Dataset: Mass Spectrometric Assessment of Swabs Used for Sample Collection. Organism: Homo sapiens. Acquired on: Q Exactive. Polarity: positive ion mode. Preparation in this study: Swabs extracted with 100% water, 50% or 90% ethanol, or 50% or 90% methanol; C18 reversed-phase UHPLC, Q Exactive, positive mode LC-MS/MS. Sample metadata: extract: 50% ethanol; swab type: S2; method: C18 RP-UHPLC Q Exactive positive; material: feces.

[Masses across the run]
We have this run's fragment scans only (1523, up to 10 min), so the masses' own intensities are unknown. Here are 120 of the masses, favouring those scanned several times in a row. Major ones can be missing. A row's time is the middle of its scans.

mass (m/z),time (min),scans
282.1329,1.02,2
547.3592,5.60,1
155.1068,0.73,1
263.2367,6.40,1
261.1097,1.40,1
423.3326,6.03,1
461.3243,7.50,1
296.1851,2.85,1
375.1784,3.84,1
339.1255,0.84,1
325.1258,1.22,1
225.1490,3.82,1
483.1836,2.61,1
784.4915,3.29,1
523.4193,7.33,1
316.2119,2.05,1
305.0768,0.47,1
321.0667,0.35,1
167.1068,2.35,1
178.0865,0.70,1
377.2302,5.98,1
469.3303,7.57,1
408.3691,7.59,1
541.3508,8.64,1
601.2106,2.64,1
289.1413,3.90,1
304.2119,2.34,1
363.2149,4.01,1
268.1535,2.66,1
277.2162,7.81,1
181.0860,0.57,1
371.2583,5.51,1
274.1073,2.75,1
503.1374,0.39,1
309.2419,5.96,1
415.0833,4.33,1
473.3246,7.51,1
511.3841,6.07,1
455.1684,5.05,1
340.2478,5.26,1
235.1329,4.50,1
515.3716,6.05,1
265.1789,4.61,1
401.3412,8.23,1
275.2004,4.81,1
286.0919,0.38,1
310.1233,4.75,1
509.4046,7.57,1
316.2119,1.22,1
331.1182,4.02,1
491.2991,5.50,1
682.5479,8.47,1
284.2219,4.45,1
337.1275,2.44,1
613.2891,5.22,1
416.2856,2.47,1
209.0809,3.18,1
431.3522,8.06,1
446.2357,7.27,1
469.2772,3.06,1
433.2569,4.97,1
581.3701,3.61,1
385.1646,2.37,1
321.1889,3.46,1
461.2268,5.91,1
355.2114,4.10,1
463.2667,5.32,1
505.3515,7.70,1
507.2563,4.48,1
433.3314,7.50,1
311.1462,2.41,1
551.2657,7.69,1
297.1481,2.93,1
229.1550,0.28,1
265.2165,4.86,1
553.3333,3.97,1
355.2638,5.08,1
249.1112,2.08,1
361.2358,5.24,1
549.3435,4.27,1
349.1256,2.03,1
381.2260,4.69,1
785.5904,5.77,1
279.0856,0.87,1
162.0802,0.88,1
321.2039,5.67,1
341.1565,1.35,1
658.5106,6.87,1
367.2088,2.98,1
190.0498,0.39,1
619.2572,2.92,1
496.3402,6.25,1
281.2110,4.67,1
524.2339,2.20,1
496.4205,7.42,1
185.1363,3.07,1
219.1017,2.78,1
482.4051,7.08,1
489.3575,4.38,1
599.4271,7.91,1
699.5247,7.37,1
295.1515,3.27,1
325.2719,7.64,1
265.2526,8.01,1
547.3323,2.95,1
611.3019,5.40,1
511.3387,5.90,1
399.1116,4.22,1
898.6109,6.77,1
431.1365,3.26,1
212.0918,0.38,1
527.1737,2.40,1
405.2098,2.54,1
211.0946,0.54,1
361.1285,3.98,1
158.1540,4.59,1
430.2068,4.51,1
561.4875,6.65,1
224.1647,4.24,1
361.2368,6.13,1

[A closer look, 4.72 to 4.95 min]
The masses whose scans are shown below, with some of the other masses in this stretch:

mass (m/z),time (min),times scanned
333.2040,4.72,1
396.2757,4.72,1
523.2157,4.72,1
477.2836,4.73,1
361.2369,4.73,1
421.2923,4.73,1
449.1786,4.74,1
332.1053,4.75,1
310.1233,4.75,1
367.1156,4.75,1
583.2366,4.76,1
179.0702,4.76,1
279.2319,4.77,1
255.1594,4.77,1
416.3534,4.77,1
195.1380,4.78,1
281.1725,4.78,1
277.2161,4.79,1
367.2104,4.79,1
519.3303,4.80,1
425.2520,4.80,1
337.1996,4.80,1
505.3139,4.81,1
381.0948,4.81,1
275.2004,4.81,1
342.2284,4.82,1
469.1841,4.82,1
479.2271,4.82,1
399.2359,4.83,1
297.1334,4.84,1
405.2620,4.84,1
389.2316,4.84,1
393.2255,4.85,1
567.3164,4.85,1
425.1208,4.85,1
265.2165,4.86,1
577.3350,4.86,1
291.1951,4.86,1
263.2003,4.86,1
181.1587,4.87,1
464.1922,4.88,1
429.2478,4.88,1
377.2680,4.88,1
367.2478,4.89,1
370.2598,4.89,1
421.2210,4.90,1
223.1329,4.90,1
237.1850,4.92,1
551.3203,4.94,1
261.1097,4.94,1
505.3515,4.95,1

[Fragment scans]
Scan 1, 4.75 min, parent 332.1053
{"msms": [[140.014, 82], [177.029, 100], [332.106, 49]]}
Best ion formula, uncertain: C12H24NNaO4PS+.
Assigned peaks:
177.029 C4H11NaO4P+
332.106 C12H24NNaO4PS+ precursor

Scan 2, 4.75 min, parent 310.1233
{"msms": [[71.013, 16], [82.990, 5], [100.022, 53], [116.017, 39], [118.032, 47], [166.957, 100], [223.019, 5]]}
C12H25NO4PS+; most likely C12H24NO4PS as [M+H]+. No structure assigned. This scan alone may not settle the call.
Assigned peaks:
82.990 H4O3P+
100.022 C4H6NS+
116.017 C4H6NOS+
118.032 C4H8NOS+
166.957 C3H4O4PS+
223.019 C7H12O4PS+ (loss of C5H13N)

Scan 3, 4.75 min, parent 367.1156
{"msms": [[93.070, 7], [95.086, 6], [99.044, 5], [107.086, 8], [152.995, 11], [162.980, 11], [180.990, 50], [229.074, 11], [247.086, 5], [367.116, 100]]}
Best ion formula, uncertain: C19H20NaO6+. This ion alone may not settle the call.
Assigned peaks:
93.070 C7H9+
95.086 C7H11+
99.044 C5H7O2+
107.086 C8H11+
367.116 C19H20NaO6+ precursor

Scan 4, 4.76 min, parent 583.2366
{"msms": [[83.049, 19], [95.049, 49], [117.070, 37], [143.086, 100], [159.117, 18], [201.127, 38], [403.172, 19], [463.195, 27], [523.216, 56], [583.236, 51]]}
Best ion formula, uncertain: C26H40NaO13+.
Assigned peaks:
83.049 C5H7O+
95.049 C6H7O+
117.070 C9H9+
143.086 C11H11+
159.117 C12H15+
201.127 C14H17O+
463.195 C22H32NaO9+
523.216 C24H36NaO11+ (loss of C2H4O2)
583.236 C26H40NaO13+ precursor

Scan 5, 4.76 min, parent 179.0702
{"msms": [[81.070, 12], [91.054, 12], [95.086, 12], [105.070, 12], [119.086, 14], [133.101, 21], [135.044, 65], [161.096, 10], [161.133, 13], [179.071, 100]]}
Ion formula C10H11O3+; adduct and structure open.
Assigned peaks:
81.070 C6H9+ (loss of C4H2O3)
91.054 C7H7+ (loss of C3H4O3)
95.086 C7H11+ (loss of C3O3)
105.070 C8H9+ (loss of C2H2O3)
135.044 C8H7O2+ (loss of C2H4O)
179.071 C10H11O3+ precursor

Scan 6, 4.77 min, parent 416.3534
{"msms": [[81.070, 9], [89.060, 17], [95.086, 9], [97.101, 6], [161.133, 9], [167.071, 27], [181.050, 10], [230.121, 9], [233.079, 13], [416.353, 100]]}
Best ion formula, uncertain: C27H46NO2+. This scan alone may not settle the call.
Assigned peaks:
81.070 C6H9+
95.086 C7H11+
97.101 C7H13+
161.133 C12H17+
416.353 C27H46NO2+ precursor

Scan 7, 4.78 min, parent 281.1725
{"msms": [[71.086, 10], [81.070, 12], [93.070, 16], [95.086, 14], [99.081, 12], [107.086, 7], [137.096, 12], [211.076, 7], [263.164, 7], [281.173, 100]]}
C14H26NaO4+; most likely C14H26O4 as [M+Na]+. No structure assigned.
Assigned peaks:
71.086 C5H11+
81.070 C6H9+
93.070 C7H9+
95.086 C7H11+
99.081 C6H11O+
107.086 C8H11+
137.096 C9H13O+
281.173 C14H26NaO4+ precursor
Ranked candidates for C14H26O4 [M+Na]+:
Tetradecanedioic acid, O=C(O)CCCCCCCCCCCCC(=O)O 0.16
none of these 0.84

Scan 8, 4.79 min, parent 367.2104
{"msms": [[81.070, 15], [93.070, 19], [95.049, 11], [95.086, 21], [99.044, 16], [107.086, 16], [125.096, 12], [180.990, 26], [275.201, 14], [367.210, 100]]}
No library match. Tentative formulas, best first: C18H32NaO6+, score 0.14. Low-mass fragments fit 125.096 C8H13O+, 107.086 C8H11+, 99.044 C5H7O2+, 95.086 C7H11+, 95.049 C6H7O+, 93.070 C7H9+, 81.070 C6H9+.

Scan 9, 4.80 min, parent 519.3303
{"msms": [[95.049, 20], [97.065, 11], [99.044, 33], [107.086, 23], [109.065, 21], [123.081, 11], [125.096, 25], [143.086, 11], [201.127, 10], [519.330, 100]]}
Best ion formula, uncertain: C30H47O7+. This scan alone may not settle the call.
Assigned peaks:
95.049 C6H7O+
97.065 C6H9O+
99.044 C5H7O2+
107.086 C8H11+
109.065 C7H9O+
123.081 C8H11O+
125.096 C8H13O+
143.086 C11H11+
201.127 C14H17O+
519.330 C30H47O7+ precursor
Ranked candidates for C30H46O7 [M+H]+:
Cucurbitacin F, CC(C)(O)C=CC(=O)C(C)(O)C1C(O)CC2(C)C3CC=C4C(CC(O)C(O)C4(C)C)C3(C)C(=O)CC12C 0.13
none of these 0.87

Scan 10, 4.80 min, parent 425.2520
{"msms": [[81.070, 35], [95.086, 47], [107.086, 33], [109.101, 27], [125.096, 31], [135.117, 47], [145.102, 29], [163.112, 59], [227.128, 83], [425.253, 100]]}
Best ion formula, uncertain: C23H37O7+. This ion alone may not settle the call.
Assigned peaks:
81.070 C6H9+
95.086 C7H11+
107.086 C8H11+
109.101 C8H13+
125.096 C8H13O+
135.117 C10H15+
145.102 C11H13+
163.112 C11H15O+
227.128 C12H19O4+
425.253 C23H37O7+ precursor

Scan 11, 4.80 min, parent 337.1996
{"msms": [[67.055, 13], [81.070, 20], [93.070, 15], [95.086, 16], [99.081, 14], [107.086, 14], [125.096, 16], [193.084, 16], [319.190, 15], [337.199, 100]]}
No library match. Formula: undetermined. Neutral losses: H2O to 319.190. Low-mass fragments fit 125.096 C8H13O+, 107.086 C8H11+, 99.081 C6H11O+, 95.086 C7H11+, 93.070 C7H9+, 81.070 C6H9+, 67.055 C5H7+.

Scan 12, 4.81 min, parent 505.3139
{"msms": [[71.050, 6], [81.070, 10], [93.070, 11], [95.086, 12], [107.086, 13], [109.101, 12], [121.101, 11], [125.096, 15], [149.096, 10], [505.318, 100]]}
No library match. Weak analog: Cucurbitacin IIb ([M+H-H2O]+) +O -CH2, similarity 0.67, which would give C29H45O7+. Tentative formulas, best first: C27H46NaO7+, score 0.22; C29H45O7+, score 0.14. Low-mass fragments fit 149.096 C10H13O+, 125.096 C8H13O+, 121.101 C9H13+, 109.101 C8H13+, 107.086 C8H11+, 95.086 C7H11+, 93.070 C7H9+, 81.070 C6H9+, 71.050 C4H7O+.

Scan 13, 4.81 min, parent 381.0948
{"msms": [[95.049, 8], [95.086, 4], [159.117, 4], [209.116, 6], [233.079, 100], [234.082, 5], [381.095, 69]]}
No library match. Tentative formulas, best first: C16H22KO8+, score 0.25. Low-mass fragments fit 95.049 C6H7O+.

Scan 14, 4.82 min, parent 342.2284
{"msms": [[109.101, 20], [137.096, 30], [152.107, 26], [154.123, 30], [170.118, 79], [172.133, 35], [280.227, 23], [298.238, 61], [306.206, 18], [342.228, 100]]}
Ion formula C18H32NO5+; adduct and structure open.
Assigned peaks:
109.101 C8H13+
137.096 C9H13O+
152.107 C9H14NO+
154.123 C9H16NO+
170.118 C9H16NO2+
172.133 C9H18NO2+
280.227 C17H30NO2+ (loss of CH2O3)
298.238 C17H32NO3+ (loss of CO2)
306.206 C18H28NO3+ (loss of 2 H2O)
342.228 C18H32NO5+ precursor

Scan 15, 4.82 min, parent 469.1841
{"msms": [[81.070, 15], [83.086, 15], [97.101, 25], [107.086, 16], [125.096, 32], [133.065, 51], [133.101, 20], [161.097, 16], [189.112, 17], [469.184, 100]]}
Best ion formula, uncertain: C24H30NaO8+. This scan alone may not settle the call.
Assigned peaks:
81.070 C6H9+
83.086 C6H11+
97.101 C7H13+
107.086 C8H11+
125.096 C8H13O+
133.065 C9H9O+
133.101 C10H13+
161.097 C11H13O+
189.112 C9H17O4+
469.184 C24H30NaO8+ precursor

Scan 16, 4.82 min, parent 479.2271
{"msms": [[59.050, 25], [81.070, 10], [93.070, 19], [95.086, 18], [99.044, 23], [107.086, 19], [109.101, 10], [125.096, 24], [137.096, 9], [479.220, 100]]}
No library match. Tentative formulas, best first: C25H35O9+, score 0.81. The first would be C25H34O9 as [M+H]+. If C25H35O9+: peaks explained: 137.096 C9H13O+, 125.096 C8H13O+, 109.101 C8H13+, 107.086 C8H11+, 99.044 C5H7O2+, 95.086 C7H11+, 93.070 C7H9+, 81.070 C6H9+, 59.050 C3H7O+.

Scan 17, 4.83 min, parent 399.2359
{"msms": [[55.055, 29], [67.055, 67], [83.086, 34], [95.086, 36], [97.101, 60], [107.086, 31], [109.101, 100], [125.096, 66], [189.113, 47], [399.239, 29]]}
C21H35O7+; most likely C21H34O7 as [M+H]+. No structure assigned. This scan alone may not settle the call.
Assigned peaks:
55.055 C4H7+
67.055 C5H7+
83.086 C6H11+
95.086 C7H11+
97.101 C7H13+
107.086 C8H11+
109.101 C8H13+
125.096 C8H13O+
189.113 C9H17O4+
399.239 C21H35O7+ precursor

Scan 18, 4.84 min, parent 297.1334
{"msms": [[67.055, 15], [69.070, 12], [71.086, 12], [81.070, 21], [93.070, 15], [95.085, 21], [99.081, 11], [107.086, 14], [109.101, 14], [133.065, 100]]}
C15H21O6+; most likely C15H20O6 as [M+H]+. No structure assigned.
Assigned peaks:
67.055 C5H7+
69.070 C5H9+
71.086 C5H11+
81.070 C6H9+
93.070 C7H9+
95.085 C7H11+
99.081 C6H11O+
107.086 C8H11+
109.101 C8H13+
133.065 C9H9O+

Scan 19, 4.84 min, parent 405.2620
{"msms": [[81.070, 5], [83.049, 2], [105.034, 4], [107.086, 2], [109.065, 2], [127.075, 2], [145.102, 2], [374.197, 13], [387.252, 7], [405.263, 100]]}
Best ion formula, uncertain: C22H38NaO5+. This scan alone may not settle the call.
Assigned peaks:
81.070 C6H9+
83.049 C5H7O+
105.034 C7H5O+
107.086 C8H11+
109.065 C7H9O+
127.075 C7H11O2+
145.102 C11H13+
387.252 C22H36NaO4+ (loss of H2O)
405.263 C22H38NaO5+ precursor
Ranked candidates for C22H38O5 [M+Na]+:
15(R)-15-methyl Prostaglandin F2-alpha methyl ester, CCCCCC(C)(O)C=CC1C(O)CC(O)C1CC=CCCCC(=O)OC 0.19
none of these 0.81

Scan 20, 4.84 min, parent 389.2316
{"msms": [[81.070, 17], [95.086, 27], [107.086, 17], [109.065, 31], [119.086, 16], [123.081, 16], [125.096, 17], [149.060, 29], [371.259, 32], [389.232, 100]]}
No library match. Formula: undetermined. Low-mass fragments fit 125.096 C8H13O+, 123.081 C8H11O+, 119.086 C9H11+, 109.065 C7H9O+, 107.086 C8H11+, 95.086 C7H11+, 81.070 C6H9+.

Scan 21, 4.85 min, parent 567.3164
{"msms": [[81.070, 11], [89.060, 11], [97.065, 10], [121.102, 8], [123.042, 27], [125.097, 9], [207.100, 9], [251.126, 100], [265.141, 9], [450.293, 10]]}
Best ion formula, uncertain: C28H48NaO10+.
Assigned peaks:
81.070 C6H9+
89.060 C4H9O2+
97.065 C6H9O+
121.102 C9H13+
123.042 C5H8NaO2+
125.097 C8H13O+
207.100 C10H16NaO3+
251.126 C12H20NaO4+
265.141 C13H22NaO4+

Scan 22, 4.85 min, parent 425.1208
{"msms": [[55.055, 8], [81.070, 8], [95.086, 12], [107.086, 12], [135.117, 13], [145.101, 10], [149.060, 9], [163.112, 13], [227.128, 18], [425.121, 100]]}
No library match. Tentative formulas, best first: C16H26O11P+, score 0.63; C21H22NaO8+, score 0.27. If C16H26O11P+: assigned product ions: 227.128 C12H19O4+, 163.112 C11H15O+, 149.060 C9H9O2+, 145.101 C11H13+, 135.117 C10H15+, 107.086 C8H11+, 95.086 C7H11+, 81.070 C6H9+, 55.055 C4H7+.

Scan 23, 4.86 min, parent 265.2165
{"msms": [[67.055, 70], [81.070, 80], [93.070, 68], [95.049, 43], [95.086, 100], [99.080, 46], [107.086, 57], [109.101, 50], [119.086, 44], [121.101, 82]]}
C17H29O2+; most likely C17H28O2 as [M+H]+. No structure assigned.
Assigned peaks:
67.055 C5H7+
81.070 C6H9+
93.070 C7H9+
95.049 C6H7O+
95.086 C7H11+
99.080 C6H11O+
107.086 C8H11+
109.101 C8H13+
119.086 C9H11+
121.101 C9H13+
Ranked candidates for C17H28O2 [M+H]+:
3,7,11-Trimethyl-2,6,10-dodecatrienyl acetate, CC(=O)OCC=C(C)CCC=C(C)CCC=C(C)C 0.40
ethyl (2E,4E)-3,7,11-trimethyldodeca-2,4,10-trienoate, CCOC(=O)C=C(C)C=CCC(C)CCC=C(C)C 0.12
none of these 0.48

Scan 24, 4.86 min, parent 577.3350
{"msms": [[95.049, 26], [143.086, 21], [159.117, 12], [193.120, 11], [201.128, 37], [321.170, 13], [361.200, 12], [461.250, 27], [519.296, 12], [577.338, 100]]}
Best ion formula, uncertain: C32H49O9+. This scan alone may not settle the call.
Assigned peaks:
95.049 C6H7O+
143.086 C11H11+
159.117 C12H15+
201.128 C14H17O+
321.170 C18H25O5+
519.296 C29H43O8+ (loss of C3H6O)
577.338 C32H49O9+ precursor

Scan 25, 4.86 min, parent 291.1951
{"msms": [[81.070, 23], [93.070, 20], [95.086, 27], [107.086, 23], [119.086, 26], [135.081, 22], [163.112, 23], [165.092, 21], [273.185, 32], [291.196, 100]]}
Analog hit: FA 18:2;O3 | [M+H-2H2O]+ | delta -2.0157 | -H2. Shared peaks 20, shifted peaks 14. That gives C18H27O3+. Treat the relationship as a lead only.
Assigned peaks:
81.070 C6H9+
93.070 C7H9+
95.086 C7H11+
107.086 C8H11+
119.086 C9H11+
135.081 C9H11O+
163.112 C11H15O+
273.185 C18H25O2+ (loss of H2O)
291.196 C18H27O3+ precursor

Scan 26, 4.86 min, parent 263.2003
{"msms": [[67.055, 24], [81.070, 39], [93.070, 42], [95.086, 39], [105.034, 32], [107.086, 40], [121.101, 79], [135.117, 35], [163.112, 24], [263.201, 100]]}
A weak lead: FA 17:3;O, C17H28O3, [M+H-H2O]+.
Assigned peaks:
67.055 C5H7+
81.070 C6H9+
93.070 C7H9+
95.086 C7H11+
105.034 C7H5O+
107.086 C8H11+
121.101 C9H13+
135.117 C10H15+
163.112 C11H15O+
263.201 C17H27O2+ precursor

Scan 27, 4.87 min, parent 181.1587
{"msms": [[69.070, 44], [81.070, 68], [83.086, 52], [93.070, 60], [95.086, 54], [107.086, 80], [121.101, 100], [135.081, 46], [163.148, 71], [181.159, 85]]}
Ion formula C12H21O+; adduct and structure open.
Assigned peaks:
69.070 C5H9+
81.070 C6H9+
83.086 C6H11+ (loss of C6H10O)
93.070 C7H9+ (loss of C5H12O)
95.086 C7H11+ (loss of C5H10O)
107.086 C8H11+ (loss of C4H10O)
121.101 C9H13+ (loss of C3H8O)
163.148 C12H19+ (loss of H2O)
181.159 C12H21O+ precursor

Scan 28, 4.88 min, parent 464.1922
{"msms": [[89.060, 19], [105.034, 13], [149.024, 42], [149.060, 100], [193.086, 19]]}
C23H30NO9+; most likely C23H26O9 as [M+NH4]+. No structure assigned. Class: Benzene and substituted derivatives.
Assigned peaks:
89.060 C4H9O2+
105.034 C7H5O+
149.024 C8H5O3+
149.060 C9H9O2+
193.086 C11H13O3+
Ranked candidates for C23H26O9 [M+NH4]+:
O=C(OCCOCCOC(=O)c1ccccc1C(=O)OCCOCCO)c1ccccc1 (in silico) 0.23
none of these 0.77

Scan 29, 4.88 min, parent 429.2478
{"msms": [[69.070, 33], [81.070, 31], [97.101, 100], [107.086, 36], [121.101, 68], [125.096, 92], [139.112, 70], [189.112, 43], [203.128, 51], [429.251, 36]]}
Ion formula C22H37O8+; adduct and structure open.
Assigned peaks:
69.070 C5H9+
81.070 C6H9+
97.101 C7H13+
107.086 C8H11+
121.101 C9H13+
125.096 C8H13O+
139.112 C9H15O+
189.112 C9H17O4+
203.128 C10H19O4+
429.251 C22H37O8+ precursor

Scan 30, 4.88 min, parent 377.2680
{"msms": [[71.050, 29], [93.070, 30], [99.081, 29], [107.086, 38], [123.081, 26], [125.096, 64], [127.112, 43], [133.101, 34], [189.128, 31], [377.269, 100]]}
Formula C23H36O4 ([M+H]+), rings plus double bonds: 6. No structure assigned.
Assigned peaks:
71.050 C4H7O+
93.070 C7H9+
99.081 C6H11O+
107.086 C8H11+
123.081 C8H11O+
125.096 C8H13O+
127.112 C8H15O+
133.101 C10H13+
189.128 C13H17O+
377.269 C23H37O4+ precursor

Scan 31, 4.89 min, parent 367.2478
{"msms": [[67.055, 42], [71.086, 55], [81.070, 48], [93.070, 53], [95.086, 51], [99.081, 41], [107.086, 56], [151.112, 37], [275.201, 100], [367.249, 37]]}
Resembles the [M+H-H2O]+ spectrum of FA 18:2;O3 (m/z 311.2217); the precursor differs by +C3H4O. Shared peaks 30, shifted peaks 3. Ion formula C21H35O5+. Treat the relationship as a lead only.
Assigned peaks:
67.055 C5H7+
81.070 C6H9+
93.070 C7H9+
95.086 C7H11+
107.086 C8H11+
151.112 C10H15O+
275.201 C18H27O2+ (loss of C3H8O3)
367.249 C21H35O5+ precursor

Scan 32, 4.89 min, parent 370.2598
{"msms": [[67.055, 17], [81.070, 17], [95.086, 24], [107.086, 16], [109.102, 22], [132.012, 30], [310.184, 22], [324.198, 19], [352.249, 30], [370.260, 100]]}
Best ion formula, uncertain: C20H36NO5+.
Assigned peaks:
67.055 C5H7+
81.070 C6H9+
95.086 C7H11+
107.086 C8H11+
109.102 C8H13+
352.249 C20H34NO4+ (loss of H2O)
370.260 C20H36NO5+ precursor

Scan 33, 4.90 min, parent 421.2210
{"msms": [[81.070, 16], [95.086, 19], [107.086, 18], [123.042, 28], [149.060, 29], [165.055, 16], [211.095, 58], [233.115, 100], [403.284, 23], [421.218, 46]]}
C21H34NaO7+; most likely C21H34O7 as [M+Na]+. No structure assigned.
Assigned peaks:
81.070 C6H9+
95.086 C7H11+
107.086 C8H11+
123.042 C5H8NaO2+
149.060 C9H9O2+
165.055 C9H9O3+
211.095 C9H16NaO4+
233.115 C12H18NaO3+
421.218 C21H34NaO7+ precursor

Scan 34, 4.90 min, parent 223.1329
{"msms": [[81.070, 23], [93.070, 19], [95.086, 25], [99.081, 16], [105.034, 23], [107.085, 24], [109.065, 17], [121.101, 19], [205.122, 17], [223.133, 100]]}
Ion formula C13H19O3+; adduct and structure open.
Assigned peaks:
81.070 C6H9+
93.070 C7H9+
95.086 C7H11+
99.081 C6H11O+
105.034 C7H5O+
107.085 C8H11+
109.065 C7H9O+
121.101 C9H13+
205.122 C13H17O2+ (loss of H2O)
223.133 C13H19O3+ precursor

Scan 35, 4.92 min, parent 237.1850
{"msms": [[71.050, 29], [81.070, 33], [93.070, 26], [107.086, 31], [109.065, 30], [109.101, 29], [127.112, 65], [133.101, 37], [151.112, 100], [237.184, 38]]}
Ion formula C15H25O2+; adduct and structure open.
Assigned peaks:
71.050 C4H7O+
81.070 C6H9+
93.070 C7H9+
107.086 C8H11+
109.065 C7H9O+
109.101 C8H13+
127.112 C8H15O+
133.101 C10H13+
151.112 C10H15O+ (loss of C5H10O)
237.184 C15H25O2+ precursor

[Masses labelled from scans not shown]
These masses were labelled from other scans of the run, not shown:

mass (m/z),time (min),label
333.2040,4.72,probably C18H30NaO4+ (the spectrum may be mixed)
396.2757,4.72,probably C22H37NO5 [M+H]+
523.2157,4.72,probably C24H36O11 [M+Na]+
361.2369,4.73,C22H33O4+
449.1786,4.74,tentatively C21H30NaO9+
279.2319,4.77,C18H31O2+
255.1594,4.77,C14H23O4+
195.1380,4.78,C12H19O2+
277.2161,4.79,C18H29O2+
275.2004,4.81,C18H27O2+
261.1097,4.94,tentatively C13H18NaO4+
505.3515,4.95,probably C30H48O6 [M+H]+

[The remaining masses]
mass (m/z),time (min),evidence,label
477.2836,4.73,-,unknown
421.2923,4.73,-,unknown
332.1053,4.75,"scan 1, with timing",probably [M+Na]+ of the molecule that gives 310.1233 (C12H24NO4PS)
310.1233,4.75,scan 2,probably C12H24NO4PS [M+H]+
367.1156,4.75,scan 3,tentatively C19H20NaO6+
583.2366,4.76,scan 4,tentatively C26H40NaO13+
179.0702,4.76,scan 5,C10H11O3+
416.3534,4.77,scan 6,tentatively C27H46NO2+
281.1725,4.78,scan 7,probably C14H26O4 [M+Na]+
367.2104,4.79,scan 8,unknown
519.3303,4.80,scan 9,tentatively C30H47O7+
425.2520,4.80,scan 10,tentatively C23H37O7+
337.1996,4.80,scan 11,unknown
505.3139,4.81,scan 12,unknown
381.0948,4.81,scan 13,unknown
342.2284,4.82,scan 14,C18H32NO5+
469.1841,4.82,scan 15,tentatively C24H30NaO8+
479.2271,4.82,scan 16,unknown
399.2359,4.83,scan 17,probably C21H34O7 [M+H]+
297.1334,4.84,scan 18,probably C15H20O6 [M+H]+
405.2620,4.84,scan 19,tentatively C22H38NaO5+
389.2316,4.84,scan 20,unknown
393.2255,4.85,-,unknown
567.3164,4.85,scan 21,tentatively C28H48NaO10+
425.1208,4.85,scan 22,unknown
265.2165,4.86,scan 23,probably C17H28O2 [M+H]+
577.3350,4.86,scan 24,tentatively C32H49O9+
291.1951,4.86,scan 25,C18H27O3+
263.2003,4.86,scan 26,"tentatively FA 17:3;O, C17H28O3 [M+H-H2O]+"
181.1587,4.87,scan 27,C12H21O+
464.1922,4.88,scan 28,probably C23H26O9 [M+NH4]+
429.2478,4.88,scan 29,C22H37O8+
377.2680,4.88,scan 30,probably C23H36O4 [M+H]+
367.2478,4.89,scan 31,C21H35O5+
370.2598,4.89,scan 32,tentatively C20H36NO5+
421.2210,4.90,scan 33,probably C21H34O7 [M+Na]+
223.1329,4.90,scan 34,C13H19O3+
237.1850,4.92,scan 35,C15H25O2+
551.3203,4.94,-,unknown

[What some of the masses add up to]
- At 4.75 min, 2 masses probably come from one molecule, C12H24NO4PS: 310.1233 [M+H]+ and 332.1053 [M+Na]+.